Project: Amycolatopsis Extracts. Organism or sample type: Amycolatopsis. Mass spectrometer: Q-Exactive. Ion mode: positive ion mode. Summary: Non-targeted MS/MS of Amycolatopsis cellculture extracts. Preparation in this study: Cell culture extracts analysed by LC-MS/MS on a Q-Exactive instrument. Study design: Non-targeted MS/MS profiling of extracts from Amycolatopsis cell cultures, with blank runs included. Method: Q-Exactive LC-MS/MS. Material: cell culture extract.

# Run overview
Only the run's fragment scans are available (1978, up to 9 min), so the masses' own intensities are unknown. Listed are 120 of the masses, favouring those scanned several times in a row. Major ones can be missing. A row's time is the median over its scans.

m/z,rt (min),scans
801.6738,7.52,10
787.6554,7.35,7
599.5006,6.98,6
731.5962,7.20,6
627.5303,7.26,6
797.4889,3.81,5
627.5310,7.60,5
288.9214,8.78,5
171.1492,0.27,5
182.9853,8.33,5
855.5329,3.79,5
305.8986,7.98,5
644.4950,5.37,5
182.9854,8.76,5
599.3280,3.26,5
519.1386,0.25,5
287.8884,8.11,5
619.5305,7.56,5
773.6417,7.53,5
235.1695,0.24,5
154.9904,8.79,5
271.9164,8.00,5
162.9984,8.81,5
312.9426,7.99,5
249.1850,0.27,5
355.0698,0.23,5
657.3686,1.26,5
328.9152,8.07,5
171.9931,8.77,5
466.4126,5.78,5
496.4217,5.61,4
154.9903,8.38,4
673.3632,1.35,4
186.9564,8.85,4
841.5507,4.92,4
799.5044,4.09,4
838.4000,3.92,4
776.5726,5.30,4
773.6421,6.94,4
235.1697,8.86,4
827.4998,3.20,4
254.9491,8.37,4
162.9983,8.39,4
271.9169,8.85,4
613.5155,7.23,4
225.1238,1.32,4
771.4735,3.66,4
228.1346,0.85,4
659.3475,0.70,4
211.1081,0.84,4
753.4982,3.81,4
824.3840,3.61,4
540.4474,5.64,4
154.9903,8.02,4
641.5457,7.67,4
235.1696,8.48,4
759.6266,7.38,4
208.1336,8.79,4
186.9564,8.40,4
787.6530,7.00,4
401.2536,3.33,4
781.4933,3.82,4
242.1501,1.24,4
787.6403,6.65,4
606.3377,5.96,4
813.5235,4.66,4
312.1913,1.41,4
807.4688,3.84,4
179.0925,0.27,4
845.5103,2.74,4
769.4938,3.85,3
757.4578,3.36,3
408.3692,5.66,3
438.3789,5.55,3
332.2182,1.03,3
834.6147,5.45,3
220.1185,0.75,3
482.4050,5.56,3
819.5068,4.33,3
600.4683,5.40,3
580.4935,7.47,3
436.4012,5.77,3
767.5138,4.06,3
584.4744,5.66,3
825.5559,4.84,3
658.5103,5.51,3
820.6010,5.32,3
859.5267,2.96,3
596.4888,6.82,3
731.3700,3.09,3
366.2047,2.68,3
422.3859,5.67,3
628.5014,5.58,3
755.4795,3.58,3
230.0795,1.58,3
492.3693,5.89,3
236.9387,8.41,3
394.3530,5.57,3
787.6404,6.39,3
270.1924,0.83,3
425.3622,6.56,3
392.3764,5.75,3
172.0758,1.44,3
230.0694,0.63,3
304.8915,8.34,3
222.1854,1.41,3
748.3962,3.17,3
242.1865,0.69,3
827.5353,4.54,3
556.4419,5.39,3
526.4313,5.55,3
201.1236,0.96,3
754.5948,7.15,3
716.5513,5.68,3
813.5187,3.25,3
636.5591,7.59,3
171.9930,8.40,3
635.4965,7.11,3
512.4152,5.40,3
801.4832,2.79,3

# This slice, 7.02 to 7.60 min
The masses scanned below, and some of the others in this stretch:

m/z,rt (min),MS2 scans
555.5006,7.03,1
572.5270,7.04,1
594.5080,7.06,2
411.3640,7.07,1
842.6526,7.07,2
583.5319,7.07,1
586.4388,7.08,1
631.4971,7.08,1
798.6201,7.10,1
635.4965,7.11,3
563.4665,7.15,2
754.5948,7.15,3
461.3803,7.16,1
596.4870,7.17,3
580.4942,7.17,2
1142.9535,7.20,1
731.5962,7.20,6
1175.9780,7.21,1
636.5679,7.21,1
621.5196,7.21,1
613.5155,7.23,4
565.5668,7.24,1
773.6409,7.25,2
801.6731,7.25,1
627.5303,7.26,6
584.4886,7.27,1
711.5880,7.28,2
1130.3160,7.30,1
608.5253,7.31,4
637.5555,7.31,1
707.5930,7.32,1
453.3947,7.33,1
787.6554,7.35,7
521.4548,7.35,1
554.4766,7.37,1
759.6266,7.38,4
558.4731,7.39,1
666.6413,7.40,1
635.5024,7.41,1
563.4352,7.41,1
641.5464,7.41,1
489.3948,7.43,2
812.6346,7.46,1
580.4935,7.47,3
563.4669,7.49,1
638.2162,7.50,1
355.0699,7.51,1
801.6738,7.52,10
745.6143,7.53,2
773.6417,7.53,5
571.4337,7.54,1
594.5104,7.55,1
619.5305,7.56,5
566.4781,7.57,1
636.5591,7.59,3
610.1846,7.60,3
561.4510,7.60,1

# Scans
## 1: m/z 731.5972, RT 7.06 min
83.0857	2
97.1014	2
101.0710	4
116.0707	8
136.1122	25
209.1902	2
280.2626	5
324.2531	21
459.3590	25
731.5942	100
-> Small ions: 136.1122 C9H14N+, 116.0707 C5H10NO2+, 101.0710 C4H9N2O+, 97.1014 C7H13+, 83.0857 C6H11+.

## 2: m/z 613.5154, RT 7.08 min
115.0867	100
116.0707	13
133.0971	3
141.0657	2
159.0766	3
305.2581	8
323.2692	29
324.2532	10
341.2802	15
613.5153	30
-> Likely formula C35H68N2O6 ([M+H]+, ion C35H69N2O6+).
Possible structures for C35H68N2O6 [M+H]+ (probability):
  CCCCCCCCCCCCCC(O)CC(=O)OC(CCCCCCCCCCC)CC(=O)NC(CCCN)C(=O)O (in silico) 0.20
  none of these 0.80
Peaks:
  613.5153 C35H69N2O6+ (precursor)
  341.2802 C19H37N2O3+
  324.2532 C19H34NO3+
  323.2692 C19H35N2O2+
  305.2581 C19H33N2O+
  116.0707 C5H10NO2+
  115.0867 C5H11N2O+

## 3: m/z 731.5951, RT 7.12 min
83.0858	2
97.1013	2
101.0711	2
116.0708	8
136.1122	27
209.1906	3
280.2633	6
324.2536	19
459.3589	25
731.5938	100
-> Small ions: 136.1122 C9H14N+, 116.0708 C5H10NO2+, 101.0711 C4H9N2O+, 97.1013 C7H13+, 83.0858 C6H11+. Formula candidates: C44H79N2O6+ 0.16.

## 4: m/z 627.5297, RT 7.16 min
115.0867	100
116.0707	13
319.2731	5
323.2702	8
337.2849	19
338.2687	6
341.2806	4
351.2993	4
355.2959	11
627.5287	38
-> Likely formula C36H70N2O6 ([M+H]+, ion C36H71N2O6+).
Peaks:
  627.5287 C36H71N2O6+ (precursor)
  355.2959 C20H39N2O3+
  338.2687 C20H36NO3+
  337.2849 C20H37N2O2+
  323.2702 C19H35N2O2+
  319.2731 C20H35N2O+
  116.0707 C5H10NO2+
  115.0867 C5H11N2O+

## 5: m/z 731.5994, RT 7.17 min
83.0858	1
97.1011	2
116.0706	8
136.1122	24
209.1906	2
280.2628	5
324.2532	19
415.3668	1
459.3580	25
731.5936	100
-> Small ions: 136.1122 C9H14N+, 116.0706 C5H10NO2+, 97.1011 C7H13+, 83.0858 C6H11+.

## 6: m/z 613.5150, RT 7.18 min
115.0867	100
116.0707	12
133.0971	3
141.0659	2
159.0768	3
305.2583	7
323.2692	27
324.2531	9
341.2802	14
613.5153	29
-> Likely formula C35H68N2O6 ([M+H]+, ion C35H69N2O6+).
Possible structures for C35H68N2O6 [M+H]+ (probability):
  CCCCCCCCCCCCCC(O)CC(=O)OC(CCCCCCCCCCC)CC(=O)NC(CCCN)C(=O)O (in silico) 0.20
  none of these 0.80
Peaks:
  613.5153 C35H69N2O6+ (precursor)
  341.2802 C19H37N2O3+
  324.2531 C19H34NO3+
  323.2692 C19H35N2O2+
  305.2583 C19H33N2O+
  116.0707 C5H10NO2+
  115.0867 C5H11N2O+

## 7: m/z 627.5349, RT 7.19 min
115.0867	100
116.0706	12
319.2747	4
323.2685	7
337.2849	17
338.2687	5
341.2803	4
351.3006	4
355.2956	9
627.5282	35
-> Likely formula C36H70N2O6 ([M+H]+, ion C36H71N2O6+). Likely class: Carboxylic acids and derivatives.
Peaks:
  627.5282 C36H71N2O6+ (precursor)
  355.2956 C20H39N2O3+
  341.2803 C19H37N2O3+
  338.2687 C20H36NO3+
  337.2849 C20H37N2O2+
  323.2685 C19H35N2O2+
  116.0706 C5H10NO2+
  115.0867 C5H11N2O+

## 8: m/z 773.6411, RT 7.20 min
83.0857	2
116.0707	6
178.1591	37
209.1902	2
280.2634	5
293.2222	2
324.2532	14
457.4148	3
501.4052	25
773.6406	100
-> Small ions: 116.0707 C5H10NO2+, 83.0857 C6H11+.

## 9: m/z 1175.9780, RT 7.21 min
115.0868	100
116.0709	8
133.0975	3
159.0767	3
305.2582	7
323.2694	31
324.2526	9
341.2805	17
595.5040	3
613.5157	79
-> Small ions: 116.0709 C5H10NO2+, 115.0868 C5H11N2O+.

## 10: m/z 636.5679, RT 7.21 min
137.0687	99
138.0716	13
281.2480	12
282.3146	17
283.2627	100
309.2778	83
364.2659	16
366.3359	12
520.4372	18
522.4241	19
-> No confident match or formula.

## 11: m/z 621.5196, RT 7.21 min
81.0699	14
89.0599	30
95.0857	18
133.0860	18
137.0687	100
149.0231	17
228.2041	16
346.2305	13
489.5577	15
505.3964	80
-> Small ions: 95.0857 C7H11+, 89.0599 C4H9O2+, 81.0699 C6H9+.

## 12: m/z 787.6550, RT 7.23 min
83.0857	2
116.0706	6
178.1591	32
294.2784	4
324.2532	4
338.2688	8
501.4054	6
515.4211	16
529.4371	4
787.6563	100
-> Small ions: 116.0706 C5H10NO2+, 83.0857 C6H11+.

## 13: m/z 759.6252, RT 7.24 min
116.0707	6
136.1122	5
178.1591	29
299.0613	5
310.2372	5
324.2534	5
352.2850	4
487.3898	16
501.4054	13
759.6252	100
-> Small ions: 136.1122 C9H14N+, 116.0707 C5H10NO2+. Formula candidates: C46H83N2O6+ 0.47.

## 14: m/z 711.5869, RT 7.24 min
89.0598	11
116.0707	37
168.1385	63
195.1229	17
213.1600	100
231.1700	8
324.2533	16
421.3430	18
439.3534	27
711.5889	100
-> Tentative composition C41H79N2O7+.
Peaks:
  711.5889 C41H79N2O7+ (precursor)
  439.3534 C25H47N2O4+
  421.3430 C25H45N2O3+
  324.2533 C19H34NO3+
  231.1700 C11H23N2O3+
  213.1600 C11H21N2O2+
  195.1229 C8H19O5+
  168.1385 C10H18NO+
  116.0707 C5H10NO2+

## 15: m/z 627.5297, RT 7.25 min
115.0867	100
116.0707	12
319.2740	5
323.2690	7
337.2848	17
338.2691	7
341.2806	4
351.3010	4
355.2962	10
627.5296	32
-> Likely formula C36H70N2O6 ([M+H]+, ion C36H71N2O6+).
Peaks:
  627.5296 C36H71N2O6+ (precursor)
  355.2962 C20H39N2O3+
  338.2691 C20H36NO3+
  337.2848 C20H37N2O2+
  323.2690 C19H35N2O2+
  319.2740 C20H35N2O+
  116.0707 C5H10NO2+
  115.0867 C5H11N2O+

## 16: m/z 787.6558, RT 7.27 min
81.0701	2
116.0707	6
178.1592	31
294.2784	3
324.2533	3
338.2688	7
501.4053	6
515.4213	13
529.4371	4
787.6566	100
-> Small ions: 116.0707 C5H10NO2+, 81.0701 C6H9+.

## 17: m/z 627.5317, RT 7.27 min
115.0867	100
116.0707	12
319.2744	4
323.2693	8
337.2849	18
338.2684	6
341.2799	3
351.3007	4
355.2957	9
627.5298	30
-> Likely formula C36H70N2O6 ([M+H]+, ion C36H71N2O6+).
Peaks:
  627.5298 C36H71N2O6+ (precursor)
  355.2957 C20H39N2O3+
  338.2684 C20H36NO3+
  337.2849 C20H37N2O2+
  323.2693 C19H35N2O2+
  319.2744 C20H35N2O+
  116.0707 C5H10NO2+
  115.0867 C5H11N2O+

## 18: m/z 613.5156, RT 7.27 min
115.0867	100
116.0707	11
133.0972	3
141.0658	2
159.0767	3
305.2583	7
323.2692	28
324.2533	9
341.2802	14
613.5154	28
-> Likely formula C35H68N2O6 ([M+H]+, ion C35H69N2O6+).
Possible structures for C35H68N2O6 [M+H]+ (probability):
  CCCCCCCCCCCCCC(O)CC(=O)OC(CCCCCCCCCCC)CC(=O)NC(CCCN)C(=O)O (in silico) 0.20
  none of these 0.80
Peaks:
  613.5154 C35H69N2O6+ (precursor)
  341.2802 C19H37N2O3+
  324.2533 C19H34NO3+
  323.2692 C19H35N2O2+
  305.2583 C19H33N2O+
  116.0707 C5H10NO2+
  115.0867 C5H11N2O+

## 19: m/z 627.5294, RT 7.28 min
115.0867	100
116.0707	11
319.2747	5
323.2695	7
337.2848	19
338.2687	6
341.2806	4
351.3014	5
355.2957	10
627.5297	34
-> Likely formula C36H70N2O6 ([M+H]+, ion C36H71N2O6+).
Peaks:
  627.5297 C36H71N2O6+ (precursor)
  355.2957 C20H39N2O3+
  351.3014 C21H39N2O2+
  338.2687 C20H36NO3+
  337.2848 C20H37N2O2+
  323.2695 C19H35N2O2+
  319.2747 C20H35N2O+
  116.0707 C5H10NO2+
  115.0867 C5H11N2O+

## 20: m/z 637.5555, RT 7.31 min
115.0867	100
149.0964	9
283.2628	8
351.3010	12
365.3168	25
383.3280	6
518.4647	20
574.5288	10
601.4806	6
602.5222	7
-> Small ions: 149.0964 C10H13O+, 115.0867 C5H11N2O+.

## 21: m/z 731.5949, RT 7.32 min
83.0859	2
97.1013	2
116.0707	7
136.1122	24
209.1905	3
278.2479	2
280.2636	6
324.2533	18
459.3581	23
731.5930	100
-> Small ions: 136.1122 C9H14N+, 116.0707 C5H10NO2+, 97.1013 C7H13+, 83.0859 C6H11+. Formula candidates: C44H79N2O6+ 0.21.

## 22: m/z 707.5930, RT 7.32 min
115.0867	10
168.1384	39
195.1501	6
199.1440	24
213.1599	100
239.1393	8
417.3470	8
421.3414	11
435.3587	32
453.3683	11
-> Small ions: 115.0867 C5H11N2O+. Formula candidates: C42H79N2O6+ 0.29.

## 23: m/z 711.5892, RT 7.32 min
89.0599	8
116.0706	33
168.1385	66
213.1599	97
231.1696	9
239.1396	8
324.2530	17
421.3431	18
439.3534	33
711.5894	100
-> Tentative composition C41H79N2O7+.
Peaks:
  711.5894 C41H79N2O7+ (precursor)
  439.3534 C25H47N2O4+
  421.3431 C25H45N2O3+
  324.2530 C19H34NO3+
  239.1396 C12H19N2O3+
  231.1696 C11H23N2O3+
  213.1599 C11H21N2O2+
  168.1385 C10H18NO+
  116.0706 C5H10NO2+

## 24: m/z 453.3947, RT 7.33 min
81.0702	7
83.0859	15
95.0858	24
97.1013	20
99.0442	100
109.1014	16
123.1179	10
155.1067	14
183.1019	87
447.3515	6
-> Tentative composition C28H53O4+.
Peaks:
  183.1019 C10H15O3+
  155.1067 C9H15O2+
  123.1179 C9H15+
  109.1014 C8H13+
  99.0442 C5H7O2+
  97.1013 C7H13+
  95.0858 C7H11+
  83.0859 C6H11+
  81.0702 C6H9+

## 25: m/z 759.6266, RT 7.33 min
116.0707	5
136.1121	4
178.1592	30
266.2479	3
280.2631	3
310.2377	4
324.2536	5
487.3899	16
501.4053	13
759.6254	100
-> Small ions: 136.1121 C9H14N+, 116.0707 C5H10NO2+. Formula candidates: C46H83N2O6+ 0.23.

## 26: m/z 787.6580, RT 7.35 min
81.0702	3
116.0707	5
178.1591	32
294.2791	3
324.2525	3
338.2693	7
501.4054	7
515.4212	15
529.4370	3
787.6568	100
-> Small ions: 116.0707 C5H10NO2+, 81.0702 C6H9+.

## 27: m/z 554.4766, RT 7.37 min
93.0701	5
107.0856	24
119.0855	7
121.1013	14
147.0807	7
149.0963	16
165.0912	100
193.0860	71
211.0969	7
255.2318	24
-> Likely formula C33H60O5 ([M+NH4]+, ion C33H64NO5+).
Peaks:
  255.2318 C16H31O2+
  211.0969 C11H15O4+
  193.0860 C11H13O3+
  165.0912 C10H13O2+
  149.0963 C10H13O+
  147.0807 C10H11O+
  121.1013 C9H13+
  119.0855 C9H11+
  107.0856 C8H11+
  93.0701 C7H9+

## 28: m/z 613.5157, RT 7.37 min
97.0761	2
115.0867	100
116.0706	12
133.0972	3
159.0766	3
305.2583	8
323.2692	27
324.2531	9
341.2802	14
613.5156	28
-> Likely formula C35H68N2O6 ([M+H]+, ion C35H69N2O6+).
Possible structures for C35H68N2O6 [M+H]+ (probability):
  CCCCCCCCCCCCCC(O)CC(=O)OC(CCCCCCCCCCC)CC(=O)NC(CCCN)C(=O)O (in silico) 0.20
  none of these 0.80
Peaks:
  613.5156 C35H69N2O6+ (precursor)
  341.2802 C19H37N2O3+
  324.2531 C19H34NO3+
  323.2692 C19H35N2O2+
  305.2583 C19H33N2O+
  116.0706 C5H10NO2+
  115.0867 C5H11N2O+

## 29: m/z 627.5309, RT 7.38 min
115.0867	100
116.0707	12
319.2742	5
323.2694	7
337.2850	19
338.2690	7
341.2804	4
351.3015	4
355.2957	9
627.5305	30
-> Likely formula C36H70N2O6 ([M+H]+, ion C36H71N2O6+).
Peaks:
  627.5305 C36H71N2O6+ (precursor)
  355.2957 C20H39N2O3+
  338.2690 C20H36NO3+
  337.2850 C20H37N2O2+
  323.2694 C19H35N2O2+
  319.2742 C20H35N2O+
  116.0707 C5H10NO2+
  115.0867 C5H11N2O+

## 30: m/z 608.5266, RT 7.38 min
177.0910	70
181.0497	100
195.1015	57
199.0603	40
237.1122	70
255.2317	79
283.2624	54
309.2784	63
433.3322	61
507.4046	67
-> Likely formula C37H66O5 ([M+NH4]+, ion C37H70NO5+).
Peaks:
  507.4046 C31H55O5+
  309.2784 C20H37O2+
  283.2624 C18H35O2+
  255.2317 C16H31O2+
  237.1122 C13H17O4+
  199.0603 C9H11O5+
  195.1015 C11H15O3+
  181.0497 C9H9O4+
  177.0910 C11H13O2+

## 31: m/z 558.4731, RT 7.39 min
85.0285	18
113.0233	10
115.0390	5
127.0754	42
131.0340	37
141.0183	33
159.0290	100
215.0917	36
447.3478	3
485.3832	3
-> Likely formula C32H60O6 ([M+NH4]+, ion C32H64NO6+). Likely class: Fatty Acyls.
Peaks:
  215.0917 C10H15O5+
  159.0290 C6H7O5+
  141.0183 C6H5O4+
  131.0340 C5H7O4+
  127.0754 C7H11O2+
  115.0390 C5H7O3+
  113.0233 C5H5O3+
  85.0285 C4H5O2+

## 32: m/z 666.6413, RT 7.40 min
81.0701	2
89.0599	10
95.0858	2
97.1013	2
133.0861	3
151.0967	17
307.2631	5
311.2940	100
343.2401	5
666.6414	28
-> Tentative composition C42H84NO4+.
Peaks:
  666.6414 C42H84NO4+ (precursor)
  311.2940 C20H39O2+
  307.2631 C20H35O2+
  151.0967 C6H15O4+

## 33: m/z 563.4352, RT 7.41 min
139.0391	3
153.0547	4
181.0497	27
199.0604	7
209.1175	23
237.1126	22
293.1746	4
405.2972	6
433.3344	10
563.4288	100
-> Small ions: 139.0391 C7H7O3+. Formula candidates: C31H63O6S+ 0.09.

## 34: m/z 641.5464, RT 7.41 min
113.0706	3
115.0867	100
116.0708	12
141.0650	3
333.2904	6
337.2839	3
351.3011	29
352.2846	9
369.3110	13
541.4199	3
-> Likely formula C37H72N2O6 ([M+H]+, ion C37H73N2O6+).
Possible structures for C37H72N2O6 [M+H]+ (probability):
  CCCCCCCCCCCCCC(O)CC(=O)OC(CCCCCCCCCCCCC)CC(=O)NC(CCCN)C(=O)O (in silico) 0.12
  CC(C)CCCCCCCCCCC(O)CC(=O)OC(CCCCCCCCCCC(C)C)CC(=O)NC(CCCN)C(=O)O (in silico) 0.05
  none of these 0.83
Peaks:
  369.3110 C21H41N2O3+
  352.2846 C21H38NO3+
  351.3011 C21H39N2O2+
  333.2904 C21H37N2O+
  116.0708 C5H10NO2+
  115.0867 C5H11N2O+

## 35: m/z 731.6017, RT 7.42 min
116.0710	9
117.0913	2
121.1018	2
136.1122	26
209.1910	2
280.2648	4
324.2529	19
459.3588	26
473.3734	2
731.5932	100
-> Small ions: 136.1122 C9H14N+, 121.1018 C9H13+, 117.0913 C6H13O2+, 116.0710 C5H10NO2+.

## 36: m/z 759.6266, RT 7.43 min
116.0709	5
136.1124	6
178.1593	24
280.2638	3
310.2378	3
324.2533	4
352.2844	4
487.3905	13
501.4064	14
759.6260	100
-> Small ions: 136.1124 C9H14N+, 116.0709 C5H10NO2+. Formula candidates: C46H83N2O6+ 0.23.

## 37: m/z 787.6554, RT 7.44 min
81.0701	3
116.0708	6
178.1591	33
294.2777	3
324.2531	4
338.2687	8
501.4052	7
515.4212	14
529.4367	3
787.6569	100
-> Small ions: 116.0708 C5H10NO2+, 81.0701 C6H9+.

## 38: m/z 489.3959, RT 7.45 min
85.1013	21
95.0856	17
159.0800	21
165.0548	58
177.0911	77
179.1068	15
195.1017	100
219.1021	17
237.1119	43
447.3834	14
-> Small ions: 95.0856 C7H11+, 85.1013 C6H13+.

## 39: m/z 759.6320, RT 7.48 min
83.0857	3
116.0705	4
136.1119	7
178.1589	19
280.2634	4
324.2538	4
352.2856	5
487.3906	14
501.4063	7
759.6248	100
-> Small ions: 136.1119 C9H14N+, 116.0705 C5H10NO2+, 83.0857 C6H11+.

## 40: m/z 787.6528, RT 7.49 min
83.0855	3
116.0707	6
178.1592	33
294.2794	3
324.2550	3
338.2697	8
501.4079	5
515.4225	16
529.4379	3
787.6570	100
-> Small ions: 116.0707 C5H10NO2+, 83.0855 C6H11+.

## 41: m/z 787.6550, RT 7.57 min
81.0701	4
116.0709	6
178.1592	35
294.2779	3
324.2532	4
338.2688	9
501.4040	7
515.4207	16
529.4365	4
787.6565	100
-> Small ions: 116.0709 C5H10NO2+, 81.0701 C6H9+.

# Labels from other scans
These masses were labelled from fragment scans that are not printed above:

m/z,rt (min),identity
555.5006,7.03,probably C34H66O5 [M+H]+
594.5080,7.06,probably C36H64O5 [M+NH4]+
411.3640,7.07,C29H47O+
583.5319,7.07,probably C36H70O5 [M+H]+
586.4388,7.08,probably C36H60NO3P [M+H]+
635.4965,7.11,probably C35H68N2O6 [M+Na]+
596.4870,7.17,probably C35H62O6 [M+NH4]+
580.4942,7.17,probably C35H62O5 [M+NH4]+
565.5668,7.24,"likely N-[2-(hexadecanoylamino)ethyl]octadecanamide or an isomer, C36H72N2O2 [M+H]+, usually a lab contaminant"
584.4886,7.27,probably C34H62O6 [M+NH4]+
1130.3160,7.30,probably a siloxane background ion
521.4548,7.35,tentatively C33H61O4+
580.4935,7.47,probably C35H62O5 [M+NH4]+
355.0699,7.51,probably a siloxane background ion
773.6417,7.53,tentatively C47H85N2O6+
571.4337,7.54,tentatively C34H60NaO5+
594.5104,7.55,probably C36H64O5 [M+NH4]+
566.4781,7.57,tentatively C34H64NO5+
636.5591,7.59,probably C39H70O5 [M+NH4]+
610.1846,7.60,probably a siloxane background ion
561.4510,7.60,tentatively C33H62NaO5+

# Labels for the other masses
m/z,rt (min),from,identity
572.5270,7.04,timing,probably [M+NH4]+ of the molecule that gives 555.5006 (C34H66O5)
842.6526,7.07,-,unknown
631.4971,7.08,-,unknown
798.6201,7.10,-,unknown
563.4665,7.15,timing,probably [M+H]+ of the molecule that gives 580.4942 (C35H62O5)
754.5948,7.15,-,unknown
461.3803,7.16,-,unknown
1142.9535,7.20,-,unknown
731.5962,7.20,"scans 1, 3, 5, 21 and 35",unknown
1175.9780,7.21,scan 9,unknown
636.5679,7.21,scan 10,unknown
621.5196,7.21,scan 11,unknown
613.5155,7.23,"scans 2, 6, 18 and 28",probably C35H68N2O6 [M+H]+
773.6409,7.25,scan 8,unknown
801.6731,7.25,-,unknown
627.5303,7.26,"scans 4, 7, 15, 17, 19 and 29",probably C36H70N2O6 [M+H]+
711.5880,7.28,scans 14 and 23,tentatively C41H79N2O7+
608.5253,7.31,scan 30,probably C37H66O5 [M+NH4]+
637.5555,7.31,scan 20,unknown
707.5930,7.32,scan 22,unknown
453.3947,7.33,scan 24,tentatively C28H53O4+
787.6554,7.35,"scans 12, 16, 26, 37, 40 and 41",unknown
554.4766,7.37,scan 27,probably C33H60O5 [M+NH4]+
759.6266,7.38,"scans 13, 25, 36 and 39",unknown
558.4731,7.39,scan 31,probably C32H60O6 [M+NH4]+
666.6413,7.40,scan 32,tentatively C42H84NO4+
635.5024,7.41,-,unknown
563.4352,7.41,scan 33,unknown
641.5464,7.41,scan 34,probably C37H72N2O6 [M+H]+
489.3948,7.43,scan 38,unknown
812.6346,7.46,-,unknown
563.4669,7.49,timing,probably [M+H]+ of the molecule that gives 580.4935 (C35H62O5)
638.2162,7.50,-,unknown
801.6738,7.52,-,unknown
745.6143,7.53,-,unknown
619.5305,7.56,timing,probably [M+H]+ of the molecule that gives 636.5591 (C39H70O5)

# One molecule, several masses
- At 7.03 min, 2 masses probably come from one molecule, C34H66O5: 555.5006 [M+H]+ and 572.5270 [M+NH4]+.
- At 7.17 min, 2 masses probably come from one molecule, C35H62O5: 580.4942 [M+NH4]+ and 563.4665 [M+H]+.
- At 7.47 min, 2 masses probably come from one molecule, C35H62O5: 580.4935 [M+NH4]+ and 563.4669 [M+H]+.
- At 7.59 min, 2 masses probably come from one molecule, C39H70O5: 636.5591 [M+NH4]+ and 619.5305 [M+H]+.